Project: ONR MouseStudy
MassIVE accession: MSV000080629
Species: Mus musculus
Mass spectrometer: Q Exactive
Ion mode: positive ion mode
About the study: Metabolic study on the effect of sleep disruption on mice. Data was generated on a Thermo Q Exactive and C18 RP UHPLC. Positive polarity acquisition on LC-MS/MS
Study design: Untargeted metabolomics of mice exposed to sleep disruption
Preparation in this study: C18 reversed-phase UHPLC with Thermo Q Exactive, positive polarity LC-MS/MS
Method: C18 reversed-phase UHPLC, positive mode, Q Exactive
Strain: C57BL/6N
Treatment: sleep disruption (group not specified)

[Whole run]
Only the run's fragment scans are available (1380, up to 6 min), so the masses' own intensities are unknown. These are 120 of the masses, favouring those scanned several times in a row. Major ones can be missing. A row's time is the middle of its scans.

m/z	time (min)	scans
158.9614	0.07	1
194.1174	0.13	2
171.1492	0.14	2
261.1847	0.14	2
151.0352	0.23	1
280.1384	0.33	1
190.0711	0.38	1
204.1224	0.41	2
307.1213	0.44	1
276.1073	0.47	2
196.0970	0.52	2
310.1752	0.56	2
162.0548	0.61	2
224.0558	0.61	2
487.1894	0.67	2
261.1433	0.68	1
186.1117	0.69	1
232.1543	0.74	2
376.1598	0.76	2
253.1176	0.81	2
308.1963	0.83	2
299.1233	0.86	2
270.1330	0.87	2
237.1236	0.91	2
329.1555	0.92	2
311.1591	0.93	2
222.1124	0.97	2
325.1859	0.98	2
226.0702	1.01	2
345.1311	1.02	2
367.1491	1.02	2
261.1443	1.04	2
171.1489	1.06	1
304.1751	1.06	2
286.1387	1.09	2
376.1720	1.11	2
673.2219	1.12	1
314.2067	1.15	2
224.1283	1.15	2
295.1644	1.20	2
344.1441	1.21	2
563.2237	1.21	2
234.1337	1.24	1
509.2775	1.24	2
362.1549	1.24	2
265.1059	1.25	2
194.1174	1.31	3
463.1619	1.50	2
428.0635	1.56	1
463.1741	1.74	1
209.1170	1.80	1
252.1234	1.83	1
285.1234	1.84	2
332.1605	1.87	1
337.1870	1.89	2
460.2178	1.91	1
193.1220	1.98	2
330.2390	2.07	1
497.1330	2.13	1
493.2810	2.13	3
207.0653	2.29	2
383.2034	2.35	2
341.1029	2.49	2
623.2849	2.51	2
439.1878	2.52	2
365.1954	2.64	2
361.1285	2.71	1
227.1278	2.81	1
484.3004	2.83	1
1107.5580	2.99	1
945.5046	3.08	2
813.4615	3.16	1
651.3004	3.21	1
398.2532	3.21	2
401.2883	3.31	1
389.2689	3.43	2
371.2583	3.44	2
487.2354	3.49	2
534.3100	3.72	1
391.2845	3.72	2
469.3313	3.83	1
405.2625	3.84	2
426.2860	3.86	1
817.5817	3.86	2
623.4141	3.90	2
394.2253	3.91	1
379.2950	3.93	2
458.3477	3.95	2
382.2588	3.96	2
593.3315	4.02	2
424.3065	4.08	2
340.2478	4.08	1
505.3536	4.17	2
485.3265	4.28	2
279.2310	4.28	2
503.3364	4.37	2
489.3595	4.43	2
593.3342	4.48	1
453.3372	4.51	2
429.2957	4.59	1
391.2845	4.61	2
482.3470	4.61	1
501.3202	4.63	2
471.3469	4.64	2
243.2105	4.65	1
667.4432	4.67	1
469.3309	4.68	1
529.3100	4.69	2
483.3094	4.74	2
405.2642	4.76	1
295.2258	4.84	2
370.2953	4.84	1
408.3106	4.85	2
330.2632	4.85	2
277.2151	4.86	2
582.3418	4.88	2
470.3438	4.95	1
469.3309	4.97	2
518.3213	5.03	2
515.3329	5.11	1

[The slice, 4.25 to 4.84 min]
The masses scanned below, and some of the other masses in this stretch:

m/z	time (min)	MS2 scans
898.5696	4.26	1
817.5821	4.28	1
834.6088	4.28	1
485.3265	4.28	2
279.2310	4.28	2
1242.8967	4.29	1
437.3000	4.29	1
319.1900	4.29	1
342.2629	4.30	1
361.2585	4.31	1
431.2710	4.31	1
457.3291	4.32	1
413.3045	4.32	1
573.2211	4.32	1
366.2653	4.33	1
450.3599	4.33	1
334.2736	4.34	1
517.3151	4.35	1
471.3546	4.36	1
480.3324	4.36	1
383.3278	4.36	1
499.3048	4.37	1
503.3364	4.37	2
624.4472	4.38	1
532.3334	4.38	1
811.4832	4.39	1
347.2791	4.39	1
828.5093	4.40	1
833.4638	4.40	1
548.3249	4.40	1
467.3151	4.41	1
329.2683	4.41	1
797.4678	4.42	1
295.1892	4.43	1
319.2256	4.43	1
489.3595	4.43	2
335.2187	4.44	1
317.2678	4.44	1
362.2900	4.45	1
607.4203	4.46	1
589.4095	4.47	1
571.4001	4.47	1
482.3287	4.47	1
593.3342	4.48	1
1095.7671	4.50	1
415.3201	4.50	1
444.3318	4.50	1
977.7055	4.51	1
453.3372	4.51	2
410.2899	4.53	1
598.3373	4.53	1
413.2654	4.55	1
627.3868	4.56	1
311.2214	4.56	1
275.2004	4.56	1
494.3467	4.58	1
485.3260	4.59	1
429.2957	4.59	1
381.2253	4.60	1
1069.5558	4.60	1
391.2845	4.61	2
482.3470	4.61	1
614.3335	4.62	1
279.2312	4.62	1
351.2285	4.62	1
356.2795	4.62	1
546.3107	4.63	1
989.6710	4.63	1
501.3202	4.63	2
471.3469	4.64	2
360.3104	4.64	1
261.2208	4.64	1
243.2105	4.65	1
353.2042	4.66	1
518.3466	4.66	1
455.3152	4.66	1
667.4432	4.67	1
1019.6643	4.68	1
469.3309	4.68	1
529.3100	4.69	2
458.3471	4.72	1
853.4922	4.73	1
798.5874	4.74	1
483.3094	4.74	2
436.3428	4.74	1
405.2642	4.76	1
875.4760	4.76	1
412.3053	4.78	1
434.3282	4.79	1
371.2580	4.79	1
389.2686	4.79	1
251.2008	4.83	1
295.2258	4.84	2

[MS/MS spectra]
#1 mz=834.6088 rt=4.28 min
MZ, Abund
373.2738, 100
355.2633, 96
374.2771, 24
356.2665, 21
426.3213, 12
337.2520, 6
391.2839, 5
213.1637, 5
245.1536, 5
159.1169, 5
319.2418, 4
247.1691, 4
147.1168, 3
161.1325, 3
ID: Composition C48H84NO10+; not identified further. (p = 0.95).
Peaks:
426.3213 = C24H44NO5+
391.2839 = C24H39O4+
373.2738 = C24H37O3+
355.2633 = C24H35O2+
337.2520 = C24H33O+
319.2418 = C24H31+
247.1691 = C16H23O2+
245.1536 = C16H21O2+
213.1637 = C16H21+
159.1169 = C12H15+

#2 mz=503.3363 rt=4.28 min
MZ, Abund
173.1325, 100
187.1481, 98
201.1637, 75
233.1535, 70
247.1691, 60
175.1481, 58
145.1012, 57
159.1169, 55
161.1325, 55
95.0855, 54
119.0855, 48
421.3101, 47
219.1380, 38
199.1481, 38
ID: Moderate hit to ilexgeninA, CC1CCC2(C(=O)O)CCC3(C)C(=CCC4C5(C)CCC(O)C(C)(C(=O)O)C5CCC43C)C2C1(C)O; C30H46O6 as [M+H]+. The formula is firmer than the structure.
Peaks:
421.3101 = C29H41O2+
247.1691 = C16H23O2+
219.1380 = C14H19O2+
201.1637 = C15H21+
199.1481 = C15H19+
187.1481 = C14H19+
175.1481 = C13H19+
173.1325 = C13H17+
161.1325 = C12H17+
159.1169 = C12H15+
145.1012 = C11H13+
119.0855 = C9H11+
95.0855 = C7H11+

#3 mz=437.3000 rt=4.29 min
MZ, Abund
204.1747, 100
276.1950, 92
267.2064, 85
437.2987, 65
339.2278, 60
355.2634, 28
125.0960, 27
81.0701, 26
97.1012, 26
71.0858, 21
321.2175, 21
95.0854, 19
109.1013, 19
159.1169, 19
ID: Ion formula probably C24H41N2O5+. (p = 0.64).
Peaks:
437.2987 = C24H41N2O5+ (precursor)
339.2278 = C18H31N2O4+ (loss of C6H10O)
321.2175 = C18H29N2O3+
276.1950 = C17H26NO2+
267.2064 = C15H27N2O2+
204.1747 = C14H22N+
159.1169 = C12H15+
125.0960 = C8H13O+
109.1013 = C8H13+
97.1012 = C7H13+
95.0854 = C7H11+
81.0701 = C6H9+
71.0858 = C5H11+

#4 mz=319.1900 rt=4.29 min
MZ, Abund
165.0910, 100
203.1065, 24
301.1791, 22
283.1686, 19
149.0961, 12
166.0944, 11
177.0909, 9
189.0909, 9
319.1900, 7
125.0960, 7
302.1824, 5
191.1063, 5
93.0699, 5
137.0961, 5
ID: Composition C19H27O4+; not identified further. (p = 1.00).
Peaks:
319.1900 = C19H27O4+ (precursor)
301.1791 = C19H25O3+ (loss of H2O)
283.1686 = C19H23O2+ (loss of 2 H2O)
203.1065 = C13H15O2+
191.1063 = C12H15O2+
189.0909 = C12H13O2+
177.0909 = C11H13O2+
165.0910 = C10H13O2+
149.0961 = C10H13O+
137.0961 = C9H13O+
125.0960 = C8H13O+
93.0699 = C7H9+

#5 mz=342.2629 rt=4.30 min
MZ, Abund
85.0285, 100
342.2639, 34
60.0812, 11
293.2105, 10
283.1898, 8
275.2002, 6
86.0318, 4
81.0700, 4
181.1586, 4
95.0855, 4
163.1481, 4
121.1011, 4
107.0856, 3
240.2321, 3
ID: Fragments are those of a acylcarnitine. Mass fits CAR 12:1, C19H35NO4, as [M+H]+. Double-bond position and branching are not determined.
Peaks:
342.2639 = C19H36NO4+ (precursor)
293.2105 = C18H29O3+
283.1898 = C16H27O4+ (loss of C3H9N)
275.2002 = C18H27O2+
181.1586 = C12H21O+
85.0285 = C4H5O2+
81.0700 = C6H9+
60.0812 = C3H10N+

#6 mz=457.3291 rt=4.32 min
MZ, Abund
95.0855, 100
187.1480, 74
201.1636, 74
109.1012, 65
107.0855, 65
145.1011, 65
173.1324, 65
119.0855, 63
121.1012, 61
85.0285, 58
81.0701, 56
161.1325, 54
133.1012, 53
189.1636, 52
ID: Composition C29H45O4+; not identified further. (p = 1.00).
Peaks:
201.1636 = C15H21+
189.1636 = C14H21+
187.1480 = C14H19+
173.1324 = C13H17+
161.1325 = C12H17+
145.1011 = C11H13+
133.1012 = C10H13+
121.1012 = C9H13+
119.0855 = C9H11+
109.1012 = C8H13+
107.0855 = C8H11+
95.0855 = C7H11+
85.0285 = C4H5O2+
81.0701 = C6H9+

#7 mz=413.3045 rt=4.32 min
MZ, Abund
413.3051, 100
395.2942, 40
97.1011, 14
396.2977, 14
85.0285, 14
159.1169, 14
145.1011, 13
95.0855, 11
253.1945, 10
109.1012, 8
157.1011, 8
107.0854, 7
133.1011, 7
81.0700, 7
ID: Composition C27H41O3+; not identified further. (p = 1.00).
Peaks:
413.3051 = C27H41O3+ (precursor)
395.2942 = C27H39O2+ (loss of H2O)
253.1945 = C19H25+
159.1169 = C12H15+
157.1011 = C12H13+
145.1011 = C11H13+
133.1011 = C10H13+
109.1012 = C8H13+
107.0854 = C8H11+
97.1011 = C7H13+
95.0855 = C7H11+
85.0285 = C4H5O2+
81.0700 = C6H9+

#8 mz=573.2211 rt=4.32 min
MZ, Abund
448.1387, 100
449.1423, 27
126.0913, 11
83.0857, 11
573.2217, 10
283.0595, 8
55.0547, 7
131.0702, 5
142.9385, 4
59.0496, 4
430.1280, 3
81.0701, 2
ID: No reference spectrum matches. Ranked ion formulas (unconfirmed): C30H34N2NaO8+ 0.10. Small ions: 126.0913 C7H12NO+, 83.0857 C6H11+, 55.0547 C4H7+.

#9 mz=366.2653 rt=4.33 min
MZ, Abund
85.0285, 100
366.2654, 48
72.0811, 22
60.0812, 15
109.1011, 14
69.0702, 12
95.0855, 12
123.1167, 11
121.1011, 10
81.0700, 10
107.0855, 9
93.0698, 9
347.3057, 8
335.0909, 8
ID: [M+H]+ of CAR 14:3, C21H35NO4 (rule-based lipid annotation). The chain is known only by its carbons and double bonds.
Peaks:
366.2654 = C21H36NO4+ (precursor)
123.1167 = C9H15+
121.1011 = C9H13+
109.1011 = C8H13+
107.0855 = C8H11+
95.0855 = C7H11+
93.0698 = C7H9+
85.0285 = C4H5O2+
81.0700 = C6H9+
72.0811 = C4H10N+
69.0702 = C5H9+
60.0812 = C3H10N+

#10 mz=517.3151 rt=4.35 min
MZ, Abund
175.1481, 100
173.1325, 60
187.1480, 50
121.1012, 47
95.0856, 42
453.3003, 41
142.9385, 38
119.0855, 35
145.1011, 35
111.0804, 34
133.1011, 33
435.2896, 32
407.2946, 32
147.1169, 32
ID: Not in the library, but it fragments like ilexgeninA (CC1CCC2(C(=O)O)CCC3(C)C(=CCC4C5(C)CCC(O)C(C)(C(=O)O)C5CCC43C)C2C1(C)O) offset by +13.9793 = +O -H2. Ion C30H45O7+, neutral C30H44O7. Suggests CH2 oxidized to a carbonyl. The scaffold is a hypothesis.
Peaks:
453.3003 = C29H41O4+ (loss of CH2O2 + H2O)
435.2896 = C29H39O3+
407.2946 = C28H39O2+
187.1480 = C14H19+
175.1481 = C13H19+
173.1325 = C13H17+
147.1169 = C11H15+
145.1011 = C11H13+
133.1011 = C10H13+
121.1012 = C9H13+
119.0855 = C9H11+
95.0856 = C7H11+

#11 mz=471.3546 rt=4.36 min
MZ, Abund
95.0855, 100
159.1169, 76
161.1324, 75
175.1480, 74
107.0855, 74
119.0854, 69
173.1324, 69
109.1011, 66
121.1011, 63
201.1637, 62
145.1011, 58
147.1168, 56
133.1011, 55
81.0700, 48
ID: Ion formula probably C24H47N4O5+. The call may need more than this one scan. (p = 0.76).
Peaks:
201.1637 = C15H21+
175.1480 = C13H19+
173.1324 = C13H17+
161.1324 = C12H17+
159.1169 = C12H15+
147.1168 = C11H15+
145.1011 = C11H13+
133.1011 = C10H13+
121.1011 = C9H13+
119.0854 = C9H11+
109.1011 = C8H13+
107.0855 = C8H11+
95.0855 = C7H11+
81.0700 = C6H9+
Ranked candidates for C24H46N4O5 [M+H]+:
NCCCCCCNC(=O)CCCCC(=O)NCCCCCCNC(=O)CCCCC(=O)O (0.38)
something else (0.62)

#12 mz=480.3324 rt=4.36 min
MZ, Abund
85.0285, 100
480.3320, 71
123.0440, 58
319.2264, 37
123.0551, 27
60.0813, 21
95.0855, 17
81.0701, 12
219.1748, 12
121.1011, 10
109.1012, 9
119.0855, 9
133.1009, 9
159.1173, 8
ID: acylcarnitine; CAR 20:4;O2; C27H45NO6; [M+H]+. The places of the oxygens and of any double bond are not determined.
Peaks:
480.3320 = C27H46NO6+ (precursor)
319.2264 = C20H31O3+
219.1748 = C15H23O+
159.1173 = C12H15+
133.1009 = C10H13+
123.0440 = C7H7O2+
121.1011 = C9H13+
119.0855 = C9H11+
109.1012 = C8H13+
95.0855 = C7H11+
85.0285 = C4H5O2+
81.0701 = C6H9+
60.0813 = C3H10N+

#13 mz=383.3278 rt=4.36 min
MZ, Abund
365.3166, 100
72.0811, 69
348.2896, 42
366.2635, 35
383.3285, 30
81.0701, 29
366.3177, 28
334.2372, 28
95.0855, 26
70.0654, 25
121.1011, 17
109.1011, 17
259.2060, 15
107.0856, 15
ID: Ion C22H43N2O3+, likely [M+H]+ of C22H42N2O3; structure open. (p = 0.94).
Peaks:
383.3285 = C22H43N2O3+ (precursor)
365.3166 = C22H41N2O2+ (loss of H2O)
348.2896 = C22H38NO2+ (loss of H2O + NH3)
121.1011 = C9H13+
109.1011 = C8H13+
107.0856 = C8H11+
95.0855 = C7H11+
81.0701 = C6H9+
72.0811 = C4H10N+
70.0654 = C4H8N+

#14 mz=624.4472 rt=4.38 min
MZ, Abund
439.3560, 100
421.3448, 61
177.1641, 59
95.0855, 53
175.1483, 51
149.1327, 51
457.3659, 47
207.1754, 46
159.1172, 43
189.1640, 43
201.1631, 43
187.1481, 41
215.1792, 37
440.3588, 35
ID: Ion C35H62NO8+, likely [M+NH4]+ of C35H58O8; structure open. (p = 0.99). Class: Prenol lipids.
Peaks:
457.3659 = C30H49O3+
215.1792 = C16H23+
207.1754 = C14H23O+
201.1631 = C15H21+
189.1640 = C14H21+
187.1481 = C14H19+
177.1641 = C13H21+
175.1483 = C13H19+
159.1172 = C12H15+
149.1327 = C11H17+
95.0855 = C7H11+
Ranked candidates for C35H58O8 [M+NH4]+:
CC1(C)CC2C3=CCC4C5(C)CCC(O)C(C)(CO)C5CCC4(C)C3(C)CCC2(C)C(OC2OCC(O)C(O)C2O)C1O (0.13)
CC1(C)CC2C3=CCC4C5(C)CCC(O)C(C)(CO)C5CCC4(C)C3(C)CCC2(C)C(O)C1OC1OCC(O)C(O)C1O (0.05)
something else (0.82)

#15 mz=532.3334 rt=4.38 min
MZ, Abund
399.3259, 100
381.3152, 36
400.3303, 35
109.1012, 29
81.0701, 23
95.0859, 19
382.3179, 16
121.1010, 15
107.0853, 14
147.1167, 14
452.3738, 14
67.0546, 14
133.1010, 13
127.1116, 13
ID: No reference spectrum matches. Formula: undetermined. Small ions: 147.1167 C11H15+, 133.1010 C10H13+, 121.1010 C9H13+, 109.1012 C8H13+, 107.0853 C8H11+, 95.0859 C7H11+, 81.0701 C6H9+, 67.0546 C5H7+.

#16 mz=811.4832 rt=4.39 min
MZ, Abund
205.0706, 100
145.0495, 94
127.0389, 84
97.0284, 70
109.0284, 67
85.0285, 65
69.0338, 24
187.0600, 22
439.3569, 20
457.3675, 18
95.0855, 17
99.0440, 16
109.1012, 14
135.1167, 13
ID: Ion C43H71O14+, likely [M+H]+ of C43H70O14; structure open. (p = 0.99). Class: Prenol lipids.
Peaks:
457.3675 = C30H49O3+
439.3569 = C30H47O2+
205.0706 = C8H13O6+
187.0600 = C8H11O5+
145.0495 = C6H9O4+
135.1167 = C10H15+
127.0389 = C6H7O3+
109.1012 = C8H13+
109.0284 = C6H5O2+
99.0440 = C5H7O2+
97.0284 = C5H5O2+
95.0855 = C7H11+
85.0285 = C4H5O2+
69.0338 = C4H5O+

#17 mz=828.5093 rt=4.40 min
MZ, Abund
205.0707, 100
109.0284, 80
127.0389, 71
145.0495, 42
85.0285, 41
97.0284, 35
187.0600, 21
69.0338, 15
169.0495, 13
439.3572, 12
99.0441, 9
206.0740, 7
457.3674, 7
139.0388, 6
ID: Appears at about the same time as scan 16, and the two masses fit one molecule, C43H70O14, as [M+H]+ there and [M+NH4]+ here. So this ion is probably C43H74NO14+.
Peaks:
457.3674 = C30H49O3+
439.3572 = C30H47O2+
205.0707 = C8H13O6+
187.0600 = C8H11O5+
169.0495 = C8H9O4+
145.0495 = C6H9O4+
139.0388 = C7H7O3+
127.0389 = C6H7O3+
109.0284 = C6H5O2+
99.0441 = C5H7O2+
97.0284 = C5H5O2+
85.0285 = C4H5O2+
69.0338 = C4H5O+

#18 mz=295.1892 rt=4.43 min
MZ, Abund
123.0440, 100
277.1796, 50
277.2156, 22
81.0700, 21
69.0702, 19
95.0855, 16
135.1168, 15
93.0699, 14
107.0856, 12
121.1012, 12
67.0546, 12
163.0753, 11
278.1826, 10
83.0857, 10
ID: Ion C17H27O4+, likely [M+H]+ of C17H26O4; structure open. (p = 0.89).
Peaks:
277.1796 = C17H25O3+ (loss of H2O)
163.0753 = C10H11O2+
135.1168 = C10H15+
123.0440 = C7H7O2+
121.1012 = C9H13+
107.0856 = C8H11+
95.0855 = C7H11+
93.0699 = C7H9+
83.0857 = C6H11+
81.0700 = C6H9+
69.0702 = C5H9+
67.0546 = C5H7+
Ranked candidates for C17H26O4 [M+H]+:
O=C(O)CCCCCCCCCCc1cc(O)cc(O)c1 (in silico) (0.17)
11-(3,4-dihydroxyphenyl)undecanoic acid, O=C(O)CCCCCCCCCCc1ccc(O)c(O)c1 (0.08)
something else (0.75)

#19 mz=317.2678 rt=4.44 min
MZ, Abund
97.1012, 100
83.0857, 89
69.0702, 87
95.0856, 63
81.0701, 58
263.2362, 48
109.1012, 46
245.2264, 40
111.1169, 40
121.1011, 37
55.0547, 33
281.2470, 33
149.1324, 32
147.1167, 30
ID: Ion C18H37O4+, likely [M+H]+ of C18H36O4; structure open. (p = 0.97).
Peaks:
281.2470 = C18H33O2+ (loss of 2 H2O)
263.2362 = C18H31O+ (loss of 3 H2O)
245.2264 = C18H29+
149.1324 = C11H17+
147.1167 = C11H15+
121.1011 = C9H13+
111.1169 = C8H15+
109.1012 = C8H13+
97.1012 = C7H13+
95.0856 = C7H11+
83.0857 = C6H11+
81.0701 = C6H9+
69.0702 = C5H9+
55.0547 = C4H7+

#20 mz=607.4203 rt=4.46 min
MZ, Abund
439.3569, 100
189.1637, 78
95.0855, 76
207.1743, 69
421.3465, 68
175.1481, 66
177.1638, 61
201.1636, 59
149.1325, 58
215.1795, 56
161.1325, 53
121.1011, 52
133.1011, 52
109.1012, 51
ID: Comes out with scan 14, and the two masses fit one molecule, C35H58O8, as [M+NH4]+ there and [M+H]+ here. The ion is then C35H59O8+.
Peaks:
439.3569 = C30H47O2+
215.1795 = C16H23+
207.1743 = C14H23O+
201.1636 = C15H21+
189.1637 = C14H21+
177.1638 = C13H21+
175.1481 = C13H19+
161.1325 = C12H17+
149.1325 = C11H17+
133.1011 = C10H13+
121.1011 = C9H13+
109.1012 = C8H13+
95.0855 = C7H11+
Ranked candidates for C35H58O8 [M+H]+:
CC1(C)CC2C3=CCC4C5(C)CCC(O)C(C)(CO)C5CCC4(C)C3(C)CCC2(C)C(OC2OCC(O)C(O)C2O)C1O (0.13)
CC1(C)CC2C3=CCC4C5(C)CCC(O)C(C)(CO)C5CCC4(C)C3(C)CCC2(C)C(O)C1OC1OCC(O)C(O)C1O (0.05)
something else (0.82)

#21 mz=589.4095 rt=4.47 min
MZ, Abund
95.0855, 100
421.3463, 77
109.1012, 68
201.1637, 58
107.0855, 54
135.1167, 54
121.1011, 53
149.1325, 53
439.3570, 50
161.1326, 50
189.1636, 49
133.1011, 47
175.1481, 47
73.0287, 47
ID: Elutes with scan 14, and together they fit one molecule, C35H58O8, as [M+NH4]+ there and [M+H-H2O]+ here. The ion is then C35H57O7+.
Peaks:
439.3570 = C30H47O2+
421.3463 = C30H45O+
201.1637 = C15H21+
189.1636 = C14H21+
175.1481 = C13H19+
161.1326 = C12H17+
149.1325 = C11H17+
135.1167 = C10H15+
133.1011 = C10H13+
121.1011 = C9H13+
109.1012 = C8H13+
107.0855 = C8H11+
95.0855 = C7H11+
73.0287 = C3H5O2+

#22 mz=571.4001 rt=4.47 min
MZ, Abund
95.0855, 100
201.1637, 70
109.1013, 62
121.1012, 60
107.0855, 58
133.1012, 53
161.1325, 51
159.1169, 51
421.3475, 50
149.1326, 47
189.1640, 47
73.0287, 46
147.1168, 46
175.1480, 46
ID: Composition C35H55O6+; not identified further. (p = 0.99).
Peaks:
421.3475 = C30H45O+
201.1637 = C15H21+
189.1640 = C14H21+
175.1480 = C13H19+
161.1325 = C12H17+
159.1169 = C12H15+
149.1326 = C11H17+
147.1168 = C11H15+
133.1012 = C10H13+
121.1012 = C9H13+
109.1013 = C8H13+
107.0855 = C8H11+
95.0855 = C7H11+
73.0287 = C3H5O2+

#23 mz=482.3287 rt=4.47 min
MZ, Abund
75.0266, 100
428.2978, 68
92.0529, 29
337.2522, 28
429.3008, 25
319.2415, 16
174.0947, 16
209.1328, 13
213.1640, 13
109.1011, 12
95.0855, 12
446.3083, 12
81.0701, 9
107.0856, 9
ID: Ion C27H48NO4S+, likely [M+H]+ of C27H47NO4S; structure open. (p = 0.96). Class: Steroids and steroid derivatives.
Peaks:
446.3083 = C27H44NO2S+ (loss of 2 H2O)
428.2978 = C27H42NOS+ (loss of 3 H2O)
337.2522 = C24H33O+
319.2415 = C24H31+
213.1640 = C16H21+
209.1328 = C16H17+
174.0947 = C8H16NOS+
109.1011 = C8H13+
107.0856 = C8H11+
95.0855 = C7H11+
92.0529 = C3H10NS+
81.0701 = C6H9+
75.0266 = C3H7S+
Ranked candidates for C27H47NO4S [M+H]+:
CSCCNC(=O)CCC(C)C1CCC2C3C(O)CC4CC(O)CCC4(C)C3CC(O)C12C (0.45)
CSCCNC(=O)CCC(C)C1CCC2C3C(O)C(O)C4CC(O)CCC4(C)C3CCC12C (0.14)
CSCCNC(=O)CCC(C)C1C(O)CC2C3C(O)CC4CC(O)CCC4(C)C3CCC21C (in silico) (0.03)
something else (0.38)

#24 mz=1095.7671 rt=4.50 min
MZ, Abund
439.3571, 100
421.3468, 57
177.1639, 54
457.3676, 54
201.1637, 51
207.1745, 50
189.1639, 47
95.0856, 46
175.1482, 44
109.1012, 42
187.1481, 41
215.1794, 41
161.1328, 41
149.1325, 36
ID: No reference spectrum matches. Formula: undetermined. Small ions: 161.1328 C12H17+, 149.1325 C11H17+, 109.1012 C8H13+, 95.0856 C7H11+.

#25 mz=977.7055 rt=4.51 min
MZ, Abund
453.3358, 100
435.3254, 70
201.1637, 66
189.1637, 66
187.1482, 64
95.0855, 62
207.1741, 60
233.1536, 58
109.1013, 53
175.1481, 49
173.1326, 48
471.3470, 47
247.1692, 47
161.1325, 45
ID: Ion formula probably C60H97O10+. (p = 0.70).
Peaks:
471.3470 = C30H47O4+
453.3358 = C30H45O3+
435.3254 = C30H43O2+
247.1692 = C16H23O2+
233.1536 = C15H21O2+
207.1741 = C14H23O+
201.1637 = C15H21+
189.1637 = C14H21+
187.1482 = C14H19+
175.1481 = C13H19+
173.1326 = C13H17+
161.1325 = C12H17+
109.1013 = C8H13+
95.0855 = C7H11+

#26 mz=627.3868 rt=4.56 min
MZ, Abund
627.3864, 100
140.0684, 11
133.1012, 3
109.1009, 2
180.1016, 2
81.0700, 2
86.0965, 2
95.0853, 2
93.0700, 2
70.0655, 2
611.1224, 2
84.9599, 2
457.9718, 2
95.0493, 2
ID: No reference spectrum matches. Formula: undetermined. Small ions: 133.1012 C10H13+, 109.1009 C8H13+, 95.0853 C7H11+, 95.0493 C6H7O+, 93.0700 C7H9+, 86.0965 C5H12N+, 81.0700 C6H9+, 70.0655 C4H8N+. Possible markers: 86.0965 (leucine or isoleucine immonium), 70.0655 (proline immonium).

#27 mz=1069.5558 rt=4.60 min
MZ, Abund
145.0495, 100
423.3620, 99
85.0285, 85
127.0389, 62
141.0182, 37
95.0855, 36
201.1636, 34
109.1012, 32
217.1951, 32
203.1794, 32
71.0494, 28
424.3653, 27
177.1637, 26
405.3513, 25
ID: Likely Soyasaponin bg, CC1=C(O)C(=O)CC(OC2CC(C)(C)CC3C4=CCC5C6(C)CCC(OC7OC(C(=O)O)C(O)C(O)C7OC7OC(CO)C(O)C(O)C7OC7OC(C)C(O)C(O)C7O)C(C)(CO)C6CCC5(C)C4(C)CCC23C)O1 or a close isomer (C54H84O21, [M+H]+). (p = 0.90).
Peaks:
423.3620 = C30H47O+
405.3513 = C30H45+
217.1951 = C16H25+
203.1794 = C15H23+
201.1636 = C15H21+
177.1637 = C13H21+
145.0495 = C6H9O4+
141.0182 = C6H5O4+
127.0389 = C6H7O3+
109.1012 = C8H13+
95.0855 = C7H11+
85.0285 = C4H5O2+
71.0494 = C4H7O+
Ranked candidates:
Soyasaponin bg, CC1=C(O)C(=O)CC(OC2CC(C)(C)CC3C4=CCC5C6(C)CCC(OC7OC(C(=O)O)C(O)C(O)C7OC7OC(CO)C(O)C(O)C7OC7OC(C)C(O)C(O)C7O)C(C)(CO)C6CCC5(C)C4(C)CCC23C)O1 as [M+H]+ (0.21)
Primulic acid, CC1OC(OC2C(OC3CCC4(C)C(CCC5(C)C4CC=C4C6CC(C)(C)CCC6(CO)C(O)CC45C)C3(C)C)OC(C(=O)O)C(OC3OC(COC4OC(CO)C(O)C(O)C4O)C(O)C(O)C3O)C2O)C(O)C(O)C1O as [M+H-2H2O]+ (0.03)
something else (0.76)

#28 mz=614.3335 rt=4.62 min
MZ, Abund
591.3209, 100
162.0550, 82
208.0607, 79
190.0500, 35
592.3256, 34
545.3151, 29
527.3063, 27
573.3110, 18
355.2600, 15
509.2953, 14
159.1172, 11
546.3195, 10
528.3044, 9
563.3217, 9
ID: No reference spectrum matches. Formula: undetermined. Small ions: 159.1172 C12H15+.

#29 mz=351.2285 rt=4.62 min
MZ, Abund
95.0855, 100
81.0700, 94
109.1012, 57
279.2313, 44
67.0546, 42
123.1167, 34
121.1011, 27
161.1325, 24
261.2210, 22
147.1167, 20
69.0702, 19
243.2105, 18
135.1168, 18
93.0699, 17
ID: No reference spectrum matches. Ranked ion formulas (unconfirmed): C19H31N2O4+ 0.37. Small ions: 161.1325 C12H17+, 147.1167 C11H15+, 135.1168 C10H15+, 123.1167 C9H15+, 121.1011 C9H13+, 109.1012 C8H13+, 95.0855 C7H11+, 93.0699 C7H9+, 81.0700 C6H9+, 69.0702 C5H9+, 67.0546 C5H7+.

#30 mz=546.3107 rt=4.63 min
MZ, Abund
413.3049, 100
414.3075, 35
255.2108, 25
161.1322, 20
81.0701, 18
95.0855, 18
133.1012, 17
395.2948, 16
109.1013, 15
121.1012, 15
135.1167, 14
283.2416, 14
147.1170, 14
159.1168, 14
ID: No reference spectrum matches. Formula: undetermined. Small ions: 161.1322 C12H17+, 159.1168 C12H15+, 147.1170 C11H15+, 135.1167 C10H15+, 133.1012 C10H13+, 121.1012 C9H13+, 109.1013 C8H13+, 95.0855 C7H11+, 81.0701 C6H9+.

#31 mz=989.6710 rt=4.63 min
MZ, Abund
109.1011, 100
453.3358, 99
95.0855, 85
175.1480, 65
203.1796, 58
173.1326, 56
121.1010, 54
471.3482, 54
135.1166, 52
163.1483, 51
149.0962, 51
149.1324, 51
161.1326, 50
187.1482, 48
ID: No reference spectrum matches. Formula: undetermined. Small ions: 173.1326 C13H17+, 163.1483 C12H19+, 161.1326 C12H17+, 149.1324 C11H17+, 149.0962 C10H13O+, 135.1166 C10H15+, 121.1010 C9H13+, 109.1011 C8H13+, 95.0855 C7H11+.

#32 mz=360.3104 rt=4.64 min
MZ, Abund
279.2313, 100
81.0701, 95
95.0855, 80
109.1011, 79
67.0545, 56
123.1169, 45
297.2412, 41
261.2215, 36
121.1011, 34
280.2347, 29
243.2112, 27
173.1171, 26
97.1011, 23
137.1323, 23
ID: Ion C20H42NO4+, likely [M+NH4]+ of C20H38O4; structure open. (p = 0.87).
Peaks:
297.2412 = C18H33O3+
279.2313 = C18H31O2+
261.2215 = C18H29O+
243.2112 = C18H27+
173.1171 = C9H17O3+
137.1323 = C10H17+
123.1169 = C9H15+
121.1011 = C9H13+
109.1011 = C8H13+
97.1011 = C7H13+
95.0855 = C7H11+
81.0701 = C6H9+
67.0545 = C5H7+

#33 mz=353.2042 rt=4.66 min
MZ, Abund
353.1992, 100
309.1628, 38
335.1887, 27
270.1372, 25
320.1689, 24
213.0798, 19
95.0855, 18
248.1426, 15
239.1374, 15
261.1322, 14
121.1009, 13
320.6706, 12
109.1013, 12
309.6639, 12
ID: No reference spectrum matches. Formula: undetermined. Small ions: 121.1009 C9H13+, 109.1013 C8H13+, 95.0855 C7H11+.

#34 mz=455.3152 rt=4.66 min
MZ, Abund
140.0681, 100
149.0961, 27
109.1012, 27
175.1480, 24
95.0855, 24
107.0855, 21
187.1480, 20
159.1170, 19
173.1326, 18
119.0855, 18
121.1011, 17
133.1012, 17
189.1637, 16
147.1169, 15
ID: Composition C29H43O4+; not identified further. (p = 0.97).
Peaks:
189.1637 = C14H21+
187.1480 = C14H19+
175.1480 = C13H19+
173.1326 = C13H17+
159.1170 = C12H15+
149.0961 = C10H13O+
147.1169 = C11H15+
133.1012 = C10H13+
121.1011 = C9H13+
119.0855 = C9H11+
109.1012 = C8H13+
107.0855 = C8H11+
95.0855 = C7H11+

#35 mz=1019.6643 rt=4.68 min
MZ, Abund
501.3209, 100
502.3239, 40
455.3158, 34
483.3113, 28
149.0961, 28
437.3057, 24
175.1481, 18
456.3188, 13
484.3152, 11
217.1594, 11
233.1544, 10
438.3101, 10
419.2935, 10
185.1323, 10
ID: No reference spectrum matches. Formula: undetermined. Small ions: 149.0961 C10H13O+.

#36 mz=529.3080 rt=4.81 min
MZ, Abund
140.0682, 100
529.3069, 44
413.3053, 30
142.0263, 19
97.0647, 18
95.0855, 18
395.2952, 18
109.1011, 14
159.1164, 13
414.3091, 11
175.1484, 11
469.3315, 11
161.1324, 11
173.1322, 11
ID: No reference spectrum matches. Formula: undetermined. Small ions: 173.1322 C13H17+, 161.1324 C12H17+, 159.1164 C12H15+, 109.1011 C8H13+, 95.0855 C7H11+.

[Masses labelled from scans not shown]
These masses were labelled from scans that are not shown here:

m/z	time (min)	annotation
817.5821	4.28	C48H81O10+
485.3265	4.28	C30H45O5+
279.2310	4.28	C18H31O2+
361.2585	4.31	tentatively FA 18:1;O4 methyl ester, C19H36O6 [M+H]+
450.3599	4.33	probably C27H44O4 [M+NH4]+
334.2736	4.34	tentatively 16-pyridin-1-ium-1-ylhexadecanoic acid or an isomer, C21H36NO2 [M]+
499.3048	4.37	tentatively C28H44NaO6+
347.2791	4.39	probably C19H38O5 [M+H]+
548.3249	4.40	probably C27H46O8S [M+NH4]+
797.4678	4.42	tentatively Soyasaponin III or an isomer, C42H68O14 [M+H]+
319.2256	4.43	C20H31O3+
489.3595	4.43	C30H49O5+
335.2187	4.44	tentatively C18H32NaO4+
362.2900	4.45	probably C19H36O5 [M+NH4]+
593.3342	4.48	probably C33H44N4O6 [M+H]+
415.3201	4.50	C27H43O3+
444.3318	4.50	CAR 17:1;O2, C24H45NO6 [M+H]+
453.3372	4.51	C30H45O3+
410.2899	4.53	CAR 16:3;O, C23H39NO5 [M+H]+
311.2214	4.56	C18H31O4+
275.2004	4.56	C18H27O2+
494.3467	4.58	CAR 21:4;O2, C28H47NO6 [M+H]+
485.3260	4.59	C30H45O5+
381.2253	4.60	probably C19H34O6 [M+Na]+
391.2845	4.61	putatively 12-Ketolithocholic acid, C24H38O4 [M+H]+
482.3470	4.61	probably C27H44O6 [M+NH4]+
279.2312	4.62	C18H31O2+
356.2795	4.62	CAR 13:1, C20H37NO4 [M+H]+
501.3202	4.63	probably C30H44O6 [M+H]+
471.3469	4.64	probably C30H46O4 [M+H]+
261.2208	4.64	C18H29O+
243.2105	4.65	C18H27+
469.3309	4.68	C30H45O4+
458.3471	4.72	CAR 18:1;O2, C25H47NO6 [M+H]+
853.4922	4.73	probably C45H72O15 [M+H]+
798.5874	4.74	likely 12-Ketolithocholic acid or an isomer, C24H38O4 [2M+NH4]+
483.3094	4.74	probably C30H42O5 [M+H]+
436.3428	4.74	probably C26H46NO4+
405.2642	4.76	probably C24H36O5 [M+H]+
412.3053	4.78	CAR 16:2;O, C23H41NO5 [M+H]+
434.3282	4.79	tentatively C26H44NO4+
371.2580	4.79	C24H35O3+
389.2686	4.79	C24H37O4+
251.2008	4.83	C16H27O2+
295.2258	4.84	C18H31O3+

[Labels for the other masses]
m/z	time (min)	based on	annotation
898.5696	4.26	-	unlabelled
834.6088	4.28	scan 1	C48H84NO10+
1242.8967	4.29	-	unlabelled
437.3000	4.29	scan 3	tentatively C24H41N2O5+
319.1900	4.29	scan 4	C19H27O4+
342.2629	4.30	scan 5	CAR 12:1, C19H35NO4 [M+H]+
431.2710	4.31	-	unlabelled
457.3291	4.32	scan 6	C29H45O4+
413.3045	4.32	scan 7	C27H41O3+
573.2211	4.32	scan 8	unlabelled
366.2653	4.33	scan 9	CAR 14:3, C21H35NO4 [M+H]+
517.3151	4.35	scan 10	C30H45O7+
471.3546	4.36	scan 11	tentatively C24H47N4O5+
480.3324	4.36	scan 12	CAR 20:4;O2, C27H45NO6 [M+H]+
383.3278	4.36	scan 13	probably C22H42N2O3 [M+H]+
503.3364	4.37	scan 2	tentatively ilexgeninA or an isomer, C30H46O6 [M+H]+
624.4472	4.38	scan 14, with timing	probably [M+NH4]+ of the molecule that gives 607.4203 (C35H58O8)
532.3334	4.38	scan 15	unlabelled
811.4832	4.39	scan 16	probably C43H70O14 [M+H]+
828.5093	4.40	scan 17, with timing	probably [M+NH4]+ of the molecule that gives 811.4832 (C43H70O14)
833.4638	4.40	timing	probably [M+Na]+ of the molecule that gives 811.4832 (C43H70O14)
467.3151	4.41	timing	probably [M+H-2H2O]+ of the molecule that gives 503.3364 (tentatively ilexgeninA or an isomer)
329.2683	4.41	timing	probably [M+H-H2O]+ of the molecule that gives 347.2791 (C19H38O5)
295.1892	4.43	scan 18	probably C17H26O4 [M+H]+
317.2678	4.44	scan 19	probably C18H36O4 [M+H]+
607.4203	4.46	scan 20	probably C35H58O8 [M+H]+
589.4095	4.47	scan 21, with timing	probably [M+H-H2O]+ of the molecule that gives 607.4203 (C35H58O8)
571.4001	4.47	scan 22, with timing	probably [M+H-2H2O]+ of the molecule that gives 607.4203 (C35H58O8)
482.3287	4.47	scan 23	probably C27H47NO4S [M+H]+
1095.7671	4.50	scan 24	unlabelled
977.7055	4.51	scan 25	tentatively C60H97O10+
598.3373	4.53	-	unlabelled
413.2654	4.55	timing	probably [M+Na]+ of the molecule that gives 391.2845 (putatively 12-Ketolithocholic acid)
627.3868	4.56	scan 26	unlabelled
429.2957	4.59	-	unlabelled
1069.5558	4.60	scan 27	likely Soyasaponin bg or an isomer, C54H84O21 [M+H]+
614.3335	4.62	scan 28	unlabelled
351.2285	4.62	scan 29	unlabelled
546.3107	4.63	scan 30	unlabelled
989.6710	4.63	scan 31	unlabelled
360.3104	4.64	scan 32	probably C20H38O4 [M+NH4]+
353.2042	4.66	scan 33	unlabelled
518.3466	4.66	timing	probably [M+NH4]+ of the molecule that gives 501.3202 (C30H44O6)
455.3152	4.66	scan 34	C29H43O4+
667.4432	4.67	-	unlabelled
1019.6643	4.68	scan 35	unlabelled
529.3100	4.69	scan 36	unlabelled
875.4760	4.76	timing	probably [M+Na]+ of the molecule that gives 853.4922 (C45H72O15)

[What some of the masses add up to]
- At 4.37 min, 2 masses probably come from one molecule, tentatively ilexgeninA or an isomer (C30H46O6): 503.3364 [M+H]+ and 467.3151 [M+H-2H2O]+.
- At 4.39 min, 3 masses probably come from one molecule, C43H70O14: 811.4832 [M+H]+, 833.4638 [M+Na]+ and 828.5093 [M+NH4]+.
- At 4.39 min, 2 masses probably come from one molecule, C19H38O5: 347.2791 [M+H]+ and 329.2683 [M+H-H2O]+.
- At 4.46 min, 4 masses probably come from one molecule, C35H58O8: 607.4203 [M+H]+, 624.4472 [M+NH4]+, 589.4095 [M+H-H2O]+ and 571.4001 [M+H-2H2O]+.
- At 4.61 min, 2 masses probably come from one molecule, putatively 12-Ketolithocholic acid (C24H38O4): 391.2845 [M+H]+ and 413.2654 [M+Na]+.
- At 4.63 min, 2 masses probably come from one molecule, C30H44O6: 501.3202 [M+H]+ and 518.3466 [M+NH4]+.
- At 4.73 min, 2 masses probably come from one molecule, C45H72O15: 853.4922 [M+H]+ and 875.4760 [M+Na]+.